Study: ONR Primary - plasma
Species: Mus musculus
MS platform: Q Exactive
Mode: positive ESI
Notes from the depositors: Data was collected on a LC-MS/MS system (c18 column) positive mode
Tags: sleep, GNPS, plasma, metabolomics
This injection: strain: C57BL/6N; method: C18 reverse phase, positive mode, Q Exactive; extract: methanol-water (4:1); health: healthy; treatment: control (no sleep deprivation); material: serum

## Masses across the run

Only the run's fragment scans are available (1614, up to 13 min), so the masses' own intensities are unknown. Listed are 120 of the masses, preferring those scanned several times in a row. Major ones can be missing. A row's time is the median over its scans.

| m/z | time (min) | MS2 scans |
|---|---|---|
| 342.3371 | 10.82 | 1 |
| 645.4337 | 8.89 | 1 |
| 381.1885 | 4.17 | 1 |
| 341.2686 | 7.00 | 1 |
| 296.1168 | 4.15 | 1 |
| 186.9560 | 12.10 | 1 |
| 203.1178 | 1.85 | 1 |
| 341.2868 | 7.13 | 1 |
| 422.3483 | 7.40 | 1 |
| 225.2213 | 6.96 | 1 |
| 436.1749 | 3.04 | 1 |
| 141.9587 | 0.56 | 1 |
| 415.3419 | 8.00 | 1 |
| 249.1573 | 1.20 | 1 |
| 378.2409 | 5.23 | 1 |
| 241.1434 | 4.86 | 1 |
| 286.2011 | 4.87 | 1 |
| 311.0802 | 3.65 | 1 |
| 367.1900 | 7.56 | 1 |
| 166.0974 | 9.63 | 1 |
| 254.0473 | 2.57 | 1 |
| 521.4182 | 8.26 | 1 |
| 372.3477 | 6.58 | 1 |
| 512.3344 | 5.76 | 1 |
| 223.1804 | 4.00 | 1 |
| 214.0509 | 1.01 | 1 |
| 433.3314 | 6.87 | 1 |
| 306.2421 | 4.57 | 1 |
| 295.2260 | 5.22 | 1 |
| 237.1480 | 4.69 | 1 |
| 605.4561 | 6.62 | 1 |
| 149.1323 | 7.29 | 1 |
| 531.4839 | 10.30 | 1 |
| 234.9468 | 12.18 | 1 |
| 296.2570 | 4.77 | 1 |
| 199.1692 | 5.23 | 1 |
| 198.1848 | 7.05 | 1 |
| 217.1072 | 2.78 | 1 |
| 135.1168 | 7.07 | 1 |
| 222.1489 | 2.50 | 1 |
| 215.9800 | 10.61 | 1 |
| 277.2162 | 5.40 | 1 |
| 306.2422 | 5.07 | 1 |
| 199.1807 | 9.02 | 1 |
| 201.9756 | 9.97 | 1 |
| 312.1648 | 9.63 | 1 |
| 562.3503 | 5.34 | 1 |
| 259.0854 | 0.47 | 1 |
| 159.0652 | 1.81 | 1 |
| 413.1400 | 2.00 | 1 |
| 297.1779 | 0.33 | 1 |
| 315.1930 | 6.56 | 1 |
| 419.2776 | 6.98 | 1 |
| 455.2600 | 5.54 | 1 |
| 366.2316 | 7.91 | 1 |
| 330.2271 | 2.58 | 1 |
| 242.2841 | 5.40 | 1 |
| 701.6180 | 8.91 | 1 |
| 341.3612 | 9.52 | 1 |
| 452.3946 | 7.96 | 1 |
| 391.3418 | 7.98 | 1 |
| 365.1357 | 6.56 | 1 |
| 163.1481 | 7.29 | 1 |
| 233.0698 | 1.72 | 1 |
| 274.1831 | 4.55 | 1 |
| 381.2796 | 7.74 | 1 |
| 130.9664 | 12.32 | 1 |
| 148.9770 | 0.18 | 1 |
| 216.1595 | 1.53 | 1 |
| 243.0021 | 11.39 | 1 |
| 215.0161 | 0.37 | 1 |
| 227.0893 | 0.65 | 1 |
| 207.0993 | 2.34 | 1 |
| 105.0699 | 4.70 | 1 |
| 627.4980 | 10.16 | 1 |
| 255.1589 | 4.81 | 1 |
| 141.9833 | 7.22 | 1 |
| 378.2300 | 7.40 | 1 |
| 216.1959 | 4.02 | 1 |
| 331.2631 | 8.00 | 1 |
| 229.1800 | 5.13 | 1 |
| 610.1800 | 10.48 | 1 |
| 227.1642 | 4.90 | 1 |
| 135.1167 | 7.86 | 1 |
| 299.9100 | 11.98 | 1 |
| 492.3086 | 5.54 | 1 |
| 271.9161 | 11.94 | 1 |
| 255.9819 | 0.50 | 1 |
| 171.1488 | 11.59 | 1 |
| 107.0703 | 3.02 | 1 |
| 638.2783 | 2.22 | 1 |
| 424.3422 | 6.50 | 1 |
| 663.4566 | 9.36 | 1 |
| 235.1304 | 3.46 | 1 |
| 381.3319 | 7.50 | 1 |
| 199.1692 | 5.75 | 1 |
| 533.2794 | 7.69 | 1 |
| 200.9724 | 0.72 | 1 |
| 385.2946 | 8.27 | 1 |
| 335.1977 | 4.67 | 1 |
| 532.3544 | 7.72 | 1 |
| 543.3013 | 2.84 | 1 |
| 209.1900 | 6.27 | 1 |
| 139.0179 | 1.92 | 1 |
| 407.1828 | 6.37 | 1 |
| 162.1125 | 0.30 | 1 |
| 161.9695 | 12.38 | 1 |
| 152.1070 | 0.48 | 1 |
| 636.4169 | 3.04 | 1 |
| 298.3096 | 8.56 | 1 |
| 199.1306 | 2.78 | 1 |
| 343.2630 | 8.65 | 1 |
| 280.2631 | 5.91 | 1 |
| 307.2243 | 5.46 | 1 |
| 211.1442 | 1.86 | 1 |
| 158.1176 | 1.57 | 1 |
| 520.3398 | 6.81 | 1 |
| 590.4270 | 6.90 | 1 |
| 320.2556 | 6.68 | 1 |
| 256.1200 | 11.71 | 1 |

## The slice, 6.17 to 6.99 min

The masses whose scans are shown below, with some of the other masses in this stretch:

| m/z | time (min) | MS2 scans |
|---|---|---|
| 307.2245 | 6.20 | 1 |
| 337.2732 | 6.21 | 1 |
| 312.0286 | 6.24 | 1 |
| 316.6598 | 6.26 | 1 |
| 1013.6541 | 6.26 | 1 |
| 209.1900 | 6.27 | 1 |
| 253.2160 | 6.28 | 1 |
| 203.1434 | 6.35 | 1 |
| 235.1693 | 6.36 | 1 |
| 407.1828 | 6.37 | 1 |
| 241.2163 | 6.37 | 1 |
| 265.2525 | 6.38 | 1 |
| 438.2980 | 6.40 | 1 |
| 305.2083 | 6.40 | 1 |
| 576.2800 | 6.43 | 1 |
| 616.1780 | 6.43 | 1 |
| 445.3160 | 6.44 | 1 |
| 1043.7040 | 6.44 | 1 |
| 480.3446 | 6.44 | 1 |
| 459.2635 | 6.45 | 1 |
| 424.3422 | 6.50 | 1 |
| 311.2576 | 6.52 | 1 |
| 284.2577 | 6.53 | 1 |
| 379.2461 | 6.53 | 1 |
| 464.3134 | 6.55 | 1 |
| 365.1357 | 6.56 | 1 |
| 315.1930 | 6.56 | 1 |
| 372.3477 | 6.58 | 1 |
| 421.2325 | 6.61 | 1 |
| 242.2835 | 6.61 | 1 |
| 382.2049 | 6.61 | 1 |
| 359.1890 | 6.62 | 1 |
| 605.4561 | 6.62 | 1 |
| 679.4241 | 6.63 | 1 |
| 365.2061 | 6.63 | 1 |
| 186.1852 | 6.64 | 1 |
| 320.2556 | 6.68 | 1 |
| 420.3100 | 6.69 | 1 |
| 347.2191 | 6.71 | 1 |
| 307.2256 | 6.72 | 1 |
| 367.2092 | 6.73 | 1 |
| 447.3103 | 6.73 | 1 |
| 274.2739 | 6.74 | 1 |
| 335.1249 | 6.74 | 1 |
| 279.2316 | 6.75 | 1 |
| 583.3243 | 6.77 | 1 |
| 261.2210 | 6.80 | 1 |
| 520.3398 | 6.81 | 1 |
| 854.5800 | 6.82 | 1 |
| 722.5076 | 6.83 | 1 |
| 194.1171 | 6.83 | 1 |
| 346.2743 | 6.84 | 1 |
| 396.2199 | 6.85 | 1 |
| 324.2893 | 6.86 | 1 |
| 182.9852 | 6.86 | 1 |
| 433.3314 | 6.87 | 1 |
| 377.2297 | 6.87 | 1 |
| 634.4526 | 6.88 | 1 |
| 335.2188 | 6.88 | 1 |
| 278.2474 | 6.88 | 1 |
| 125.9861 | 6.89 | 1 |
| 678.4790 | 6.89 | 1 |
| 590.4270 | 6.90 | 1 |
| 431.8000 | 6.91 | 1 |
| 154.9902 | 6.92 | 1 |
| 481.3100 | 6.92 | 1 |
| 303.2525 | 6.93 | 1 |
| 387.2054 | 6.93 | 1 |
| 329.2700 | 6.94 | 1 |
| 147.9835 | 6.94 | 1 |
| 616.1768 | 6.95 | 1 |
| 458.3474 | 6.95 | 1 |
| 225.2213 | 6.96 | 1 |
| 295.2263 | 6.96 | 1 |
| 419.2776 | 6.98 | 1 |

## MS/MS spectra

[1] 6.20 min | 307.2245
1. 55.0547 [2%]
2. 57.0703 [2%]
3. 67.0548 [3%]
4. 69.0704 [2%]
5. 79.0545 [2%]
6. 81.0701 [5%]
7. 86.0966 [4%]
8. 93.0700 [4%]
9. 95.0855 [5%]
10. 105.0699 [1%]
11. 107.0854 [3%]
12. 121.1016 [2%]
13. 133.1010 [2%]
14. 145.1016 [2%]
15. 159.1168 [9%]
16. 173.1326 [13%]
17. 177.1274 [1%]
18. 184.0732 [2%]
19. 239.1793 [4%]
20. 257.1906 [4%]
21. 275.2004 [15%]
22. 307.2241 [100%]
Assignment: By mass alone: 107.0854 C8H11+, 105.0699 C8H9+, 95.0855 C7H11+, 93.0700 C7H9+, 86.0966 C5H12N+, 81.0701 C6H9+, 79.0545 C6H7+, 69.0704 C5H9+, 67.0548 C5H7+, 57.0703 C4H9+, 55.0547 C4H7+. No formula scored well. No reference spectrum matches.

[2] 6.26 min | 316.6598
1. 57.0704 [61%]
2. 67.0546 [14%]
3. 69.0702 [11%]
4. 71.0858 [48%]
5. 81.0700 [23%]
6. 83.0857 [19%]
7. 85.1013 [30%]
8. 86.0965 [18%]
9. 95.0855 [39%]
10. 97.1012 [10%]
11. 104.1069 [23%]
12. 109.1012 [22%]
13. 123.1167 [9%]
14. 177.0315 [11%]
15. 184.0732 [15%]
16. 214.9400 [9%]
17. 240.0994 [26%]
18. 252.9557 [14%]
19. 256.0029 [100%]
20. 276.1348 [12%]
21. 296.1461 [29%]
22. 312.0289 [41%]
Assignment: By mass alone: 109.1012 C8H13+, 104.1069 C5H14NO+, 97.1012 C7H13+, 95.0855 C7H11+, 86.0965 C5H12N+, 85.1013 C6H13+, 83.0857 C6H11+, 81.0700 C6H9+, 71.0858 C5H11+, 69.0702 C5H9+, 67.0546 C5H7+, 57.0704 C4H9+. Commonly read as 104.1069 (choline), though other structures fit. No formula scored well. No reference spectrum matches.

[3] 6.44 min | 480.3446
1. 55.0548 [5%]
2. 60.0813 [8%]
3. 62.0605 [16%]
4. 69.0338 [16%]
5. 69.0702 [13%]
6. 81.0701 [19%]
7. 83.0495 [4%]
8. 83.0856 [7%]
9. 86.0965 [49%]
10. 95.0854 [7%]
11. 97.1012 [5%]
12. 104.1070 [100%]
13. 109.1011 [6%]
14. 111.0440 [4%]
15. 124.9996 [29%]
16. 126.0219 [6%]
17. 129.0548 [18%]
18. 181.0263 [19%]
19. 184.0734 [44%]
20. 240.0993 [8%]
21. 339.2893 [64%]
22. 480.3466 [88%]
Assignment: Ion C24H51NO6P+, likely [M+H]+ of C24H50NO6P; structure open. (p = 0.95). Class: Glycerophospholipids.
Annotated peaks:
55.0548 C4H7+
60.0813 C3H10N+
62.0605 C2H8NO+
69.0338 C4H5O+
69.0702 C5H9+
81.0701 C6H9+
83.0495 C5H7O+
83.0856 C6H11+
86.0965 C5H12N+
95.0854 C7H11+
97.1012 C7H13+
104.1070 C5H14NO+
109.1011 C8H13+
111.0440 C6H7O2+
124.9996 C2H6O4P+
129.0548 C6H9O3+
181.0263 C5H10O5P+
184.0734 C5H15NO4P+
240.0993 C8H19NO5P+
339.2893 C21H39O3+
480.3466 precursor

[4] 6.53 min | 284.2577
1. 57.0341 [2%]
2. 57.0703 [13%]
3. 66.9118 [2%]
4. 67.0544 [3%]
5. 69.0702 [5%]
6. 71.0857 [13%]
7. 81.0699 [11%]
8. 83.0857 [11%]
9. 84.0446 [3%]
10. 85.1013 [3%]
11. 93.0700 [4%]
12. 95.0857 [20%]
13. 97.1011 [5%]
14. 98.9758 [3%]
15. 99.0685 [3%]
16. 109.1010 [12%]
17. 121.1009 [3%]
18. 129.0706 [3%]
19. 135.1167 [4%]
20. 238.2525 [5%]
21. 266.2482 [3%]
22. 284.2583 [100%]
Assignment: Ion formula probably C17H34NO2+. (p = 0.82).
Annotated peaks:
57.0341 C3H5O+
57.0703 C4H9+
67.0544 C5H7+
69.0702 C5H9+
71.0857 C5H11+
81.0699 C6H9+
83.0857 C6H11+
84.0446 C4H6NO+
85.1013 C6H13+ loss of C11H21NO2
93.0700 C7H9+
95.0857 C7H11+ loss of C10H23NO2
97.1011 C7H13+ loss of C10H21NO2
109.1010 C8H13+ loss of C9H21NO2
121.1009 C9H13+
135.1167 C10H15+
238.2525 C16H32N+ loss of CH2O2
266.2482 C17H32NO+ loss of H2O
284.2583 precursor

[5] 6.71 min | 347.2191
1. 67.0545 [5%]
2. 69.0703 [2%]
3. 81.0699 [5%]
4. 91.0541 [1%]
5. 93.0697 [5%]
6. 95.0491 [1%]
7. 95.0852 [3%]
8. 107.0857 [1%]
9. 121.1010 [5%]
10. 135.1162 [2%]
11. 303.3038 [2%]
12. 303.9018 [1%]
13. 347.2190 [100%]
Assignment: Ion formula C19H32NaO4+; adduct and structure open. Another ion of the same compound would help confirm this. (p = 0.95).
Annotated peaks:
67.0545 C5H7+
69.0703 C5H9+
81.0699 C6H9+
91.0541 C7H7+
93.0697 C7H9+
95.0491 C6H7O+
95.0852 C7H11+
107.0857 C8H11+
121.1010 C9H13+
135.1162 C10H15+
347.2190 precursor

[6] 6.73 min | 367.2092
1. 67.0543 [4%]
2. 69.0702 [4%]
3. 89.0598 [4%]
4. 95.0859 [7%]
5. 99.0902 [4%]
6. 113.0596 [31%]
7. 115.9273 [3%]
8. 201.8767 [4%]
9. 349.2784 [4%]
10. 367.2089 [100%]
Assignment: By mass alone: 113.0596 C6H9O2+, 95.0859 C7H11+, 89.0598 C4H9O2+, 69.0702 C5H9+, 67.0543 C5H7+. Tentative formulas, best first: C18H32NaO6+, score 0.12. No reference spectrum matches.

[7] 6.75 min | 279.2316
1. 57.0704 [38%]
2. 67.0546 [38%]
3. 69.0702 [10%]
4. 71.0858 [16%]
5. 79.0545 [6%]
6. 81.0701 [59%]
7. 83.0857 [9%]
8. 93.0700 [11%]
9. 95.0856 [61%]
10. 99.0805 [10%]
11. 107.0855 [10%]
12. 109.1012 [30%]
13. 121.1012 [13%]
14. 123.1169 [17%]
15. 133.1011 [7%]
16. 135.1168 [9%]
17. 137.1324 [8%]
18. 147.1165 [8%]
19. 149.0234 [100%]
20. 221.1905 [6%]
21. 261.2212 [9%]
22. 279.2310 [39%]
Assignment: Ion formula C18H31O2+; adduct and structure open. (p = 1.00). Class: Fatty Acyls.
Annotated peaks:
57.0704 C4H9+
67.0546 C5H7+
69.0702 C5H9+
71.0858 C5H11+
79.0545 C6H7+
81.0701 C6H9+ loss of C12H22O2
83.0857 C6H11+ loss of C12H20O2
93.0700 C7H9+ loss of C11H22O2
95.0856 C7H11+ loss of C11H20O2
99.0805 C6H11O+ loss of C12H20O
107.0855 C8H11+ loss of C10H20O2
109.1012 C8H13+ loss of C10H18O2
121.1012 C9H13+ loss of C9H18O2
123.1169 C9H15+ loss of C9H16O2
133.1011 C10H13+ loss of C8H18O2
135.1168 C10H15+ loss of C8H16O2
137.1324 C10H17+ loss of C8H14O2
147.1165 C11H15+ loss of C7H16O2
221.1905 C15H25O+ loss of C3H6O
261.2212 C18H29O+ loss of H2O
279.2310 precursor

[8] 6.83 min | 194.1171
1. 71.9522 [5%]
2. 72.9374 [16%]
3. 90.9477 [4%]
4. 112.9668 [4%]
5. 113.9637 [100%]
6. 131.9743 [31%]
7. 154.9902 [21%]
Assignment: Ion formula C11H16NO2+; adduct and structure open. A better scan would help confirm this. Some main peaks are unassigned, so the spectrum may be mixed.

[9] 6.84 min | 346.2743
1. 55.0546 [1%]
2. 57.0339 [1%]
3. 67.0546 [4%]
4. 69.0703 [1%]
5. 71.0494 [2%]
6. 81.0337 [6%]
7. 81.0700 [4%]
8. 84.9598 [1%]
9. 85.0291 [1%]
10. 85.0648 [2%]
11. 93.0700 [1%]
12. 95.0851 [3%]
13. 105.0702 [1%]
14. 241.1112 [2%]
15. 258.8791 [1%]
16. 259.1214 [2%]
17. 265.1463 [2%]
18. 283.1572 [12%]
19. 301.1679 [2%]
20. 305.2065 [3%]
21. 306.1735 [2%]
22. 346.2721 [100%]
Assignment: Ion formula probably C22H36NO2+. The call may need more than this one scan. (p = 0.62).
Annotated peaks:
55.0546 C4H7+
57.0339 C3H5O+
67.0546 C5H7+
69.0703 C5H9+
71.0494 C4H7O+
81.0337 C5H5O+
81.0700 C6H9+
85.0291 C4H5O2+
85.0648 C5H9O+
93.0700 C7H9+
95.0851 C7H11+
105.0702 C8H9+
346.2721 precursor

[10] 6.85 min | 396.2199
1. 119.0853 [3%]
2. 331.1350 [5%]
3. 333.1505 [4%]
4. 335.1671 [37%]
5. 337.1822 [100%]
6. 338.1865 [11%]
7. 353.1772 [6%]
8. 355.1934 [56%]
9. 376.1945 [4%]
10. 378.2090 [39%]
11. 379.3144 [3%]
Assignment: Mass differences fit H2O to 378.2090. Tentative formulas, best first: C21H34NO4S+, score 0.88. If C21H34NO4S+: assigned product ions: 378.2090 C21H32NO3S+, 355.1934 C19H31O4S+, 353.1772 C19H29O4S+, 337.1822 C19H29O3S+, 335.1671 C19H27O3S+. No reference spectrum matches.

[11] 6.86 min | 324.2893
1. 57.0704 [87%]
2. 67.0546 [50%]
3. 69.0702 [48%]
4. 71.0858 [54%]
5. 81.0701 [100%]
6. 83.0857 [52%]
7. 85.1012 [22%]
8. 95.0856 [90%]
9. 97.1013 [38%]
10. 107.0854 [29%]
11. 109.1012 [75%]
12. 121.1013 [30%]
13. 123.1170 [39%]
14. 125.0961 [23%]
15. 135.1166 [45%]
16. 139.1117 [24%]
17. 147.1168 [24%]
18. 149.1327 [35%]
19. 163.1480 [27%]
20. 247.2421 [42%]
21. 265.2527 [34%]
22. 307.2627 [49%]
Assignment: Ion C20H38NO2+, likely [M+NH4]+ of C20H34O2; structure open. (p = 0.83).
Annotated peaks:
57.0704 C4H9+
67.0546 C5H7+
69.0702 C5H9+
71.0858 C5H11+
81.0701 C6H9+
83.0857 C6H11+
85.1012 C6H13+
95.0856 C7H11+
97.1013 C7H13+
107.0854 C8H11+
109.1012 C8H13+
121.1013 C9H13+
123.1170 C9H15+
125.0961 C8H13O+ loss of C12H25NO
135.1166 C10H15+ loss of C10H23NO2
139.1117 C9H15O+ loss of C11H23NO
147.1168 C11H15+
149.1327 C11H17+ loss of C9H21NO2
163.1480 C12H19+ loss of C8H19NO2
247.2421 C18H31+ loss of C2H7NO2
265.2527 C18H33O+ loss of C2H5NO
307.2627 C20H35O2+ loss of NH3

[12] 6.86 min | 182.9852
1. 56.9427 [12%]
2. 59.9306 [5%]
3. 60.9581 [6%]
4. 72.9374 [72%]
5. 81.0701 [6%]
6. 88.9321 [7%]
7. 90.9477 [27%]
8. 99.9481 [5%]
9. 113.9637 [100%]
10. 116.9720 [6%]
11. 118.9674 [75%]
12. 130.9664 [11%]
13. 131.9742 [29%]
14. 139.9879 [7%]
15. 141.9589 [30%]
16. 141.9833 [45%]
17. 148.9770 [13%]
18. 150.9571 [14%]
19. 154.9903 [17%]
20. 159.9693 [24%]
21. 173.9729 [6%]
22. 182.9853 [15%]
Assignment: Reads as inorganic or metal-containing ion. (p = 0.80)

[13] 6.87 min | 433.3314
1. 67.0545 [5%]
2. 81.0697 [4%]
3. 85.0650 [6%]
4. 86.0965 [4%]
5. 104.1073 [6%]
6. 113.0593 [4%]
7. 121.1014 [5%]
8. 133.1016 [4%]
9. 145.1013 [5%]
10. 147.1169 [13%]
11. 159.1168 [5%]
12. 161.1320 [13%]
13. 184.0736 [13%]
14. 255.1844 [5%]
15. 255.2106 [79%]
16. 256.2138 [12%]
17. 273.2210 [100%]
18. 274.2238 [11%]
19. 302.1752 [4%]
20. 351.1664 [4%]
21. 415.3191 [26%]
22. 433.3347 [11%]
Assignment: Ion formula C27H45O4+; adduct and structure open. (p = 1.00).
Annotated peaks:
67.0545 C5H7+
85.0650 C5H9O+
121.1014 C9H13+
145.1013 C11H13+
147.1169 C11H15+
159.1168 C12H15+
161.1320 C12H17+
255.2106 C19H27+ loss of C8H18O4
273.2210 C19H29O+ loss of C8H16O3
415.3191 C27H43O3+ loss of H2O
433.3347 precursor

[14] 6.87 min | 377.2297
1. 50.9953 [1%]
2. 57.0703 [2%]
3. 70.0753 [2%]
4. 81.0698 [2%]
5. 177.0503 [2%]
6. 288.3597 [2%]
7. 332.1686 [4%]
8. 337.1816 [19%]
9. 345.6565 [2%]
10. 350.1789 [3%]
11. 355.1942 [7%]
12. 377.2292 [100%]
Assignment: Ion formula C20H34NaO5+; adduct and structure open. Another ion of the same compound would help confirm this.

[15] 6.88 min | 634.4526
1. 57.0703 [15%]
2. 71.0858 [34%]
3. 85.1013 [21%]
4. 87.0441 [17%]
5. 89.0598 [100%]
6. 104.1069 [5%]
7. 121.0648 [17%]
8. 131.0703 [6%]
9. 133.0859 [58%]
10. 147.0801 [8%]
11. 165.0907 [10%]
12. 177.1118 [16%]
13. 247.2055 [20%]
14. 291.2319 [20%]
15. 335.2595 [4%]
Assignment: Ion formula C33H64NO10+; adduct and structure open. (p = 1.00).
Annotated peaks:
57.0703 C4H9+
71.0858 C5H11+
85.1013 C6H13+
87.0441 C4H7O2+
89.0598 C4H9O2+
121.0648 C8H9O+
131.0703 C6H11O3+
133.0859 C6H13O3+
147.0801 C10H11O+
165.0907 C10H13O2+
177.1118 C8H17O4+
247.2055 C17H27O+
291.2319 C19H31O2+

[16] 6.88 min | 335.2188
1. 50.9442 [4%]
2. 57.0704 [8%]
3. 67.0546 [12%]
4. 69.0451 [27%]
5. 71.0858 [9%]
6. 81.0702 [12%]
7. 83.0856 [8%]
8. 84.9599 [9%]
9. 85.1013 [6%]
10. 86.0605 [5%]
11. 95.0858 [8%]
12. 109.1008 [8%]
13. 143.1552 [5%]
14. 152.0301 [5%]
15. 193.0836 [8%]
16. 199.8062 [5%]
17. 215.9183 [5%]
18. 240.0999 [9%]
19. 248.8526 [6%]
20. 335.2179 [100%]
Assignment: Ion formula probably C18H32NaO4+. A better scan would help confirm this.

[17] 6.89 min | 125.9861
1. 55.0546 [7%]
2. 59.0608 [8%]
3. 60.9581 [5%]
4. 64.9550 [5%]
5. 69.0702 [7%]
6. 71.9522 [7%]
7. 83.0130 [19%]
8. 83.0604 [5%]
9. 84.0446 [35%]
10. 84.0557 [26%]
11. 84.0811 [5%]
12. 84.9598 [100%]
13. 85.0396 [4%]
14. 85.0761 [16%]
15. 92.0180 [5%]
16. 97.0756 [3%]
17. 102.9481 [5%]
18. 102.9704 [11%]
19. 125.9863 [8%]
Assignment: Reads as inorganic or metal-containing ion. A better scan would help confirm this. (p = 0.78)

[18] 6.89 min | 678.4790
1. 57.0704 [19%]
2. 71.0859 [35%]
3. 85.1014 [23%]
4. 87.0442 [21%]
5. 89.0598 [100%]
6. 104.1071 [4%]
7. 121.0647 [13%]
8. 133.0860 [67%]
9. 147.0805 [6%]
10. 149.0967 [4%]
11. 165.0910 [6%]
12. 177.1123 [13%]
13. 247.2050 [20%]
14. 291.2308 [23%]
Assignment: Ion C35H68NO11+, likely [M+NH4]+ of C35H64O11; structure open. (p = 0.99).
Annotated peaks:
57.0704 C4H9+
71.0859 C5H11+
85.1014 C6H13+
87.0442 C4H7O2+
89.0598 C4H9O2+
121.0647 C8H9O+
133.0860 C6H13O3+
147.0805 C10H11O+
149.0967 C10H13O+
165.0910 C10H13O2+
177.1123 C8H17O4+
247.2050 C17H27O+
291.2308 C19H31O2+
Possible structures for C35H64O11 [M+NH4]+ (probability):
CCCCCCCCCc1ccc(OCCOCCOCCOCCOCCOCCOCCOCCOCCOCCO)cc1 0.29
CCCCCCC(C)(C)c1ccc(OCCOCCOCCOCCOCCOCCOCCOCCOCCOCCO)cc1 0.14
CC(C)C(C)CC(C)(C)c1ccc(OCCOCCOCCOCCOCCOCCOCCOCCOCCOCCO)cc1 0.06
CC(C)CCCCCCc1ccc(OCCOCCOCCOCCOCCOCCOCCOCCOCCOCCO)cc1 0.03
none of these 0.48

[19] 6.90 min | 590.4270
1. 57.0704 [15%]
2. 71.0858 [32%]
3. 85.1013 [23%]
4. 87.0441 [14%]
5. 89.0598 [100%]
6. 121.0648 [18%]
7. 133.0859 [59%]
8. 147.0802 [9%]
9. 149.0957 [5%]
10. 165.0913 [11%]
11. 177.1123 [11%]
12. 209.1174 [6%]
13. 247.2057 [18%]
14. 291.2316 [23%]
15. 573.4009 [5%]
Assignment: Level 3: related to the [M+NH4]+ ion of Nonoxynol-9, CCCCCCCCCc1ccc(OCCOCCOCCOCCOCCOCCOCCOCCOCCO)cc1, with -C2H4O (-44.0262 Da). Likely C31H56O9, observed as [M+NH4]+.
Annotated peaks:
57.0704 C4H9+
71.0858 C5H11+
85.1013 C6H13+
87.0441 C4H7O2+
121.0648 C8H9O+
147.0802 C10H11O+
149.0957 C10H13O+
165.0913 C10H13O2+
209.1174 C12H17O3+
247.2057 C17H27O+
291.2316 C19H31O2+
573.4009 C31H57O9+ loss of NH3

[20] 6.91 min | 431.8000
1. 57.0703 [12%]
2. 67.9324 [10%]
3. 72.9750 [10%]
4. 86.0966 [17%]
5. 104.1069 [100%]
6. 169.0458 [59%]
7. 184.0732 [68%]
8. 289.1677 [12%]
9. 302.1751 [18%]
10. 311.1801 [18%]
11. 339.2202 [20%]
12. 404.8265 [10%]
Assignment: By mass alone: 104.1069 C5H14NO+, 86.0966 C5H12N+, 57.0703 C4H9+. Commonly read as 104.1069 (choline), though other structures fit. No formula scored well. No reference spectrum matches.

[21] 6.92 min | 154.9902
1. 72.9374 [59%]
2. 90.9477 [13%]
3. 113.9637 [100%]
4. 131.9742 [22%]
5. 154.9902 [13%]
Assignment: Reads as inorganic or metal-containing ion. (p = 0.80)

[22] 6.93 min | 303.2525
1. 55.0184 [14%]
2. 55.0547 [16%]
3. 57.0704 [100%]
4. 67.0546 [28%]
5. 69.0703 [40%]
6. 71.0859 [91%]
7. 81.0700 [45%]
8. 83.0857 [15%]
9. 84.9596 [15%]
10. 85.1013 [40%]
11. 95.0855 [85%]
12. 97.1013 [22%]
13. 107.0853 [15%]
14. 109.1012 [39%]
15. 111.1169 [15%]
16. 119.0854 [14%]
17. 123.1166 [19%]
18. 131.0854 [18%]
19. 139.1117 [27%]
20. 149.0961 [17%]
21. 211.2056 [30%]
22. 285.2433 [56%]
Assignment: Ion C17H35O4+, likely [M+H]+ of C17H34O4; structure open. (p = 1.00). Class: Glycerolipids.
Annotated peaks:
55.0184 C3H3O+
55.0547 C4H7+
57.0704 C4H9+
67.0546 C5H7+
69.0703 C5H9+
71.0859 C5H11+
81.0700 C6H9+
83.0857 C6H11+
85.1013 C6H13+
95.0855 C7H11+
97.1013 C7H13+
107.0853 C8H11+
109.1012 C8H13+
111.1169 C8H15+ loss of C9H20O4
119.0854 C9H11+
123.1166 C9H15+
131.0854 C10H11+
139.1117 C9H15O+
149.0961 C10H13O+
211.2056 C14H27O+ loss of C3H8O3
285.2433 C17H33O3+ loss of H2O

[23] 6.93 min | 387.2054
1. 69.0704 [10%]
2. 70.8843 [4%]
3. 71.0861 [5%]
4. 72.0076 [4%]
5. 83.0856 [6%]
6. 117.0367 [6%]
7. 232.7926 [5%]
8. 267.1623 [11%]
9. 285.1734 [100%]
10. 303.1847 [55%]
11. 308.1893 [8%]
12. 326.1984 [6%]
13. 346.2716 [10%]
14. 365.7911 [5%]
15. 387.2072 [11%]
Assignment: By mass alone: 83.0856 C6H11+, 71.0861 C5H11+, 69.0704 C5H9+. Tentative formulas, best first: C25H27N2O2+, score 0.16; C17H31N4O4S+, score 0.08. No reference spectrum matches.

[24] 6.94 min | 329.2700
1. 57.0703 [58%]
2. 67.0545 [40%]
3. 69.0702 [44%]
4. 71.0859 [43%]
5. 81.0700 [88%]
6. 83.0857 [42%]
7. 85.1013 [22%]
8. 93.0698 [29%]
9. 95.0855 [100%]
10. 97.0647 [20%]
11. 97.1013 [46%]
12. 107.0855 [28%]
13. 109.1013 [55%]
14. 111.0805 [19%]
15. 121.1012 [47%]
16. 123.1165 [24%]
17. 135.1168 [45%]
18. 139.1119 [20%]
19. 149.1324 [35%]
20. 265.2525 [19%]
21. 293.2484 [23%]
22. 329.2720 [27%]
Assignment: [M+H]+ of C19H36O4; probably Nonadecandioic acid, O=C(O)CCCCCCCCCCCCCCCCCC(=O)O or a near isomer. (p = 0.74).
Annotated peaks:
57.0703 C4H9+
67.0545 C5H7+
69.0702 C5H9+
71.0859 C5H11+
81.0700 C6H9+
83.0857 C6H11+
85.1013 C6H13+
93.0698 C7H9+
95.0855 C7H11+
97.0647 C6H9O+
97.1013 C7H13+
107.0855 C8H11+
109.1013 C8H13+
111.0805 C7H11O+
121.1012 C9H13+
123.1165 C9H15+
135.1168 C10H15+
139.1119 C9H15O+ loss of C10H22O3
149.1324 C11H17+
265.2525 C18H33O+ loss of CH2O2 + H2O
293.2484 C19H33O2+ loss of 2 H2O
329.2720 precursor

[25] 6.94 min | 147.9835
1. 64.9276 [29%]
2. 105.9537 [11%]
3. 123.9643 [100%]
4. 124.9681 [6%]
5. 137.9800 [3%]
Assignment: Reads as inorganic or metal-containing ion. (p = 0.80)

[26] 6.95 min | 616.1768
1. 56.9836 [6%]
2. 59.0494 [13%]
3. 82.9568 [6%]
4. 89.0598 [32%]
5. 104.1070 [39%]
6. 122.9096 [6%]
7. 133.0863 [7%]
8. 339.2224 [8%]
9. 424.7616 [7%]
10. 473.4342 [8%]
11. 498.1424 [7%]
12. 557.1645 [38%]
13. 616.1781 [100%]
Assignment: By mass alone: 133.0863 C6H13O3+, 104.1070 C5H14NO+, 89.0598 C4H9O2+, 59.0494 C3H7O+. Commonly read as 133.0863 (polyethylene glycol unit), 104.1070 (choline), 89.0598 (polyethylene glycol unit), though other structures fit. No formula scored well. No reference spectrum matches.

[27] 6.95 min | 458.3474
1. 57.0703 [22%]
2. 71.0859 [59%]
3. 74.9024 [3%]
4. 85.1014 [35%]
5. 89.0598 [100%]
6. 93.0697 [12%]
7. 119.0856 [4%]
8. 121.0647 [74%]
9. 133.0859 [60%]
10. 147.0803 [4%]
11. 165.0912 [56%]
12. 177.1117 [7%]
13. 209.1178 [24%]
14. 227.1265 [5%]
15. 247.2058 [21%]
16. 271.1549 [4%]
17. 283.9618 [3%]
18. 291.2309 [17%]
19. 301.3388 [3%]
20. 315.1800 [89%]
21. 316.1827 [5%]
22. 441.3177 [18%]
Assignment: Ion C25H48NO6+, likely [M+NH4]+ of C25H44O6; structure open. (p = 0.98). Class: Benzene and substituted derivatives.
Annotated peaks:
57.0703 C4H9+
71.0859 C5H11+
85.1014 C6H13+
93.0697 C7H9+
121.0647 C8H9O+
147.0803 C10H11O+
165.0912 C10H13O2+
209.1178 C12H17O3+
247.2058 C17H27O+
315.1800 C16H27O6+ loss of C9H21N
Possible structures for C25H44O6 [M+NH4]+ (probability):
CCCCCCC(C)(C)c1ccc(OCCOCCOCCOCCOCCO)cc1 0.28
CCCCCCCCCc1ccc(OCCOCCOCCOCCOCCO)cc1 0.14
none of these 0.58

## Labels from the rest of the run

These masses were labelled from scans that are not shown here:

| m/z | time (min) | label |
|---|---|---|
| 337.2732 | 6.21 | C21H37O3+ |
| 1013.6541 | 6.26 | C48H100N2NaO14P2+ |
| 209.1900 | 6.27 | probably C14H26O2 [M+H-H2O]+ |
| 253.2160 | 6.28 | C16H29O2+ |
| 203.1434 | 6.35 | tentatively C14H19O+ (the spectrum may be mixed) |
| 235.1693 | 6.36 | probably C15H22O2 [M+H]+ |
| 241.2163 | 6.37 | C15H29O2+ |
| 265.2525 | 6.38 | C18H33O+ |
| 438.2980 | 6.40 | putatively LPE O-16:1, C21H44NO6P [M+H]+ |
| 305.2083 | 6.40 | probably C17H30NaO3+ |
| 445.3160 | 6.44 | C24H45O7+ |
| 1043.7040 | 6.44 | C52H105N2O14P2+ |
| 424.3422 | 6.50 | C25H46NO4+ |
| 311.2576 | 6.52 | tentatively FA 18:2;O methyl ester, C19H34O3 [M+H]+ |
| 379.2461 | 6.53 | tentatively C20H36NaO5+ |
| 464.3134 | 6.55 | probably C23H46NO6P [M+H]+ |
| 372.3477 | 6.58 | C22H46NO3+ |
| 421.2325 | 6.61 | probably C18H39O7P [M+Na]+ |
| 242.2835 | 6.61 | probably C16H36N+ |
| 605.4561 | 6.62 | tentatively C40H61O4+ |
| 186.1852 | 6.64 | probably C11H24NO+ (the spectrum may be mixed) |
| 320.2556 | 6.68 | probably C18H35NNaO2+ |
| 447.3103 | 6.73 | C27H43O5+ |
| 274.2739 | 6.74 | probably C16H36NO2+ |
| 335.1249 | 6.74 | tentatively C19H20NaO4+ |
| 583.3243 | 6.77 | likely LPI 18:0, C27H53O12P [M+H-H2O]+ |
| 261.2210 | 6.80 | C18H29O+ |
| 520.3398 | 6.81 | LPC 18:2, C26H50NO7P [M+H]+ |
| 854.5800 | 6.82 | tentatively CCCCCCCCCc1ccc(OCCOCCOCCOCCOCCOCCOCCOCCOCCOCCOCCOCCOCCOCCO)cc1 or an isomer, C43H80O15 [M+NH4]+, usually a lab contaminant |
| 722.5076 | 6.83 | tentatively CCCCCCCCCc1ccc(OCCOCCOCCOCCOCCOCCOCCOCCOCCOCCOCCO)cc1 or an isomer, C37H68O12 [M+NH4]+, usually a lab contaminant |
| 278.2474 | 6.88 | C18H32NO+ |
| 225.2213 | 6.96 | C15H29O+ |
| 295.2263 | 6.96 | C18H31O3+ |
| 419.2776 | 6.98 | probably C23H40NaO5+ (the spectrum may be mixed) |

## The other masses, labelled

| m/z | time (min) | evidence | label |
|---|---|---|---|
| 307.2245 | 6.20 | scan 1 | unknown |
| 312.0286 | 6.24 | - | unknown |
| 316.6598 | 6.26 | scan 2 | unknown |
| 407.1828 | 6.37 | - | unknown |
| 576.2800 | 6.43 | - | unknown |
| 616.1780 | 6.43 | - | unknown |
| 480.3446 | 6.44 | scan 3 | probably C24H50NO6P [M+H]+ |
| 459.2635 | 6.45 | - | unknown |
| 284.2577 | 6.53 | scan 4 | tentatively C17H34NO2+ |
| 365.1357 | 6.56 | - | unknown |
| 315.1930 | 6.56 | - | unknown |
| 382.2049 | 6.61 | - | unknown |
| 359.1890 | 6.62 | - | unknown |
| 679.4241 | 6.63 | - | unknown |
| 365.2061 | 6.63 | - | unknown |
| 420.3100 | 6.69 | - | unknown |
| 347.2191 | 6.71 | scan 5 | probably C19H32NaO4+ |
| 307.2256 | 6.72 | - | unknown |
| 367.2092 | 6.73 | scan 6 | unknown |
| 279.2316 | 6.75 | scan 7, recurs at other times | C18H31O2+ (perhaps background, or a peak's tail) |
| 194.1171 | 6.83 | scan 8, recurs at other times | probably C11H16NO2+ (the spectrum may be mixed) (perhaps background, or a peak's tail) |
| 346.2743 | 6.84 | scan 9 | tentatively C22H36NO2+ |
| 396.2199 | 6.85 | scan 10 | unknown |
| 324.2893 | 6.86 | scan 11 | probably C20H34O2 [M+NH4]+ |
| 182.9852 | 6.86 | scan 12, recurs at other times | probably an inorganic or metal-containing ion (perhaps background, or a peak's tail) |
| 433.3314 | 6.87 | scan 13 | C27H45O4+ |
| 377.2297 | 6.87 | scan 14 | probably C20H34NaO5+ |
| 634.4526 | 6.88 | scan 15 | C33H64NO10+, in a PEG-type series, so probably a contaminant |
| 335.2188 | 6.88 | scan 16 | tentatively C18H32NaO4+ |
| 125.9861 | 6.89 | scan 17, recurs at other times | probably an inorganic or metal-containing ion (perhaps background, or a peak's tail) |
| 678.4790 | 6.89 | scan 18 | probably C35H64O11 [M+NH4]+, in a PEG-type series, so probably a contaminant |
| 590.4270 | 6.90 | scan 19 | probably C31H56O9 [M+NH4]+, in a PEG-type series, so probably a contaminant |
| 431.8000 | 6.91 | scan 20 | unknown |
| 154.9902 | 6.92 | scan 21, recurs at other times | probably an inorganic or metal-containing ion (perhaps background, or a peak's tail) |
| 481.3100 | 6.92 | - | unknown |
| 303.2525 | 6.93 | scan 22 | probably C17H34O4 [M+H]+ |
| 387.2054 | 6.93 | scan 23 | unknown |
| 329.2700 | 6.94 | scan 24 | likely Nonadecandioic acid or an isomer, C19H36O4 [M+H]+ |
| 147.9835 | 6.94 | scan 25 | probably an inorganic or metal-containing ion |
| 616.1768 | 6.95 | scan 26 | unknown |
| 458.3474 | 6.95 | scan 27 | probably C25H44O6 [M+NH4]+, in a PEG-type series, so probably a contaminant |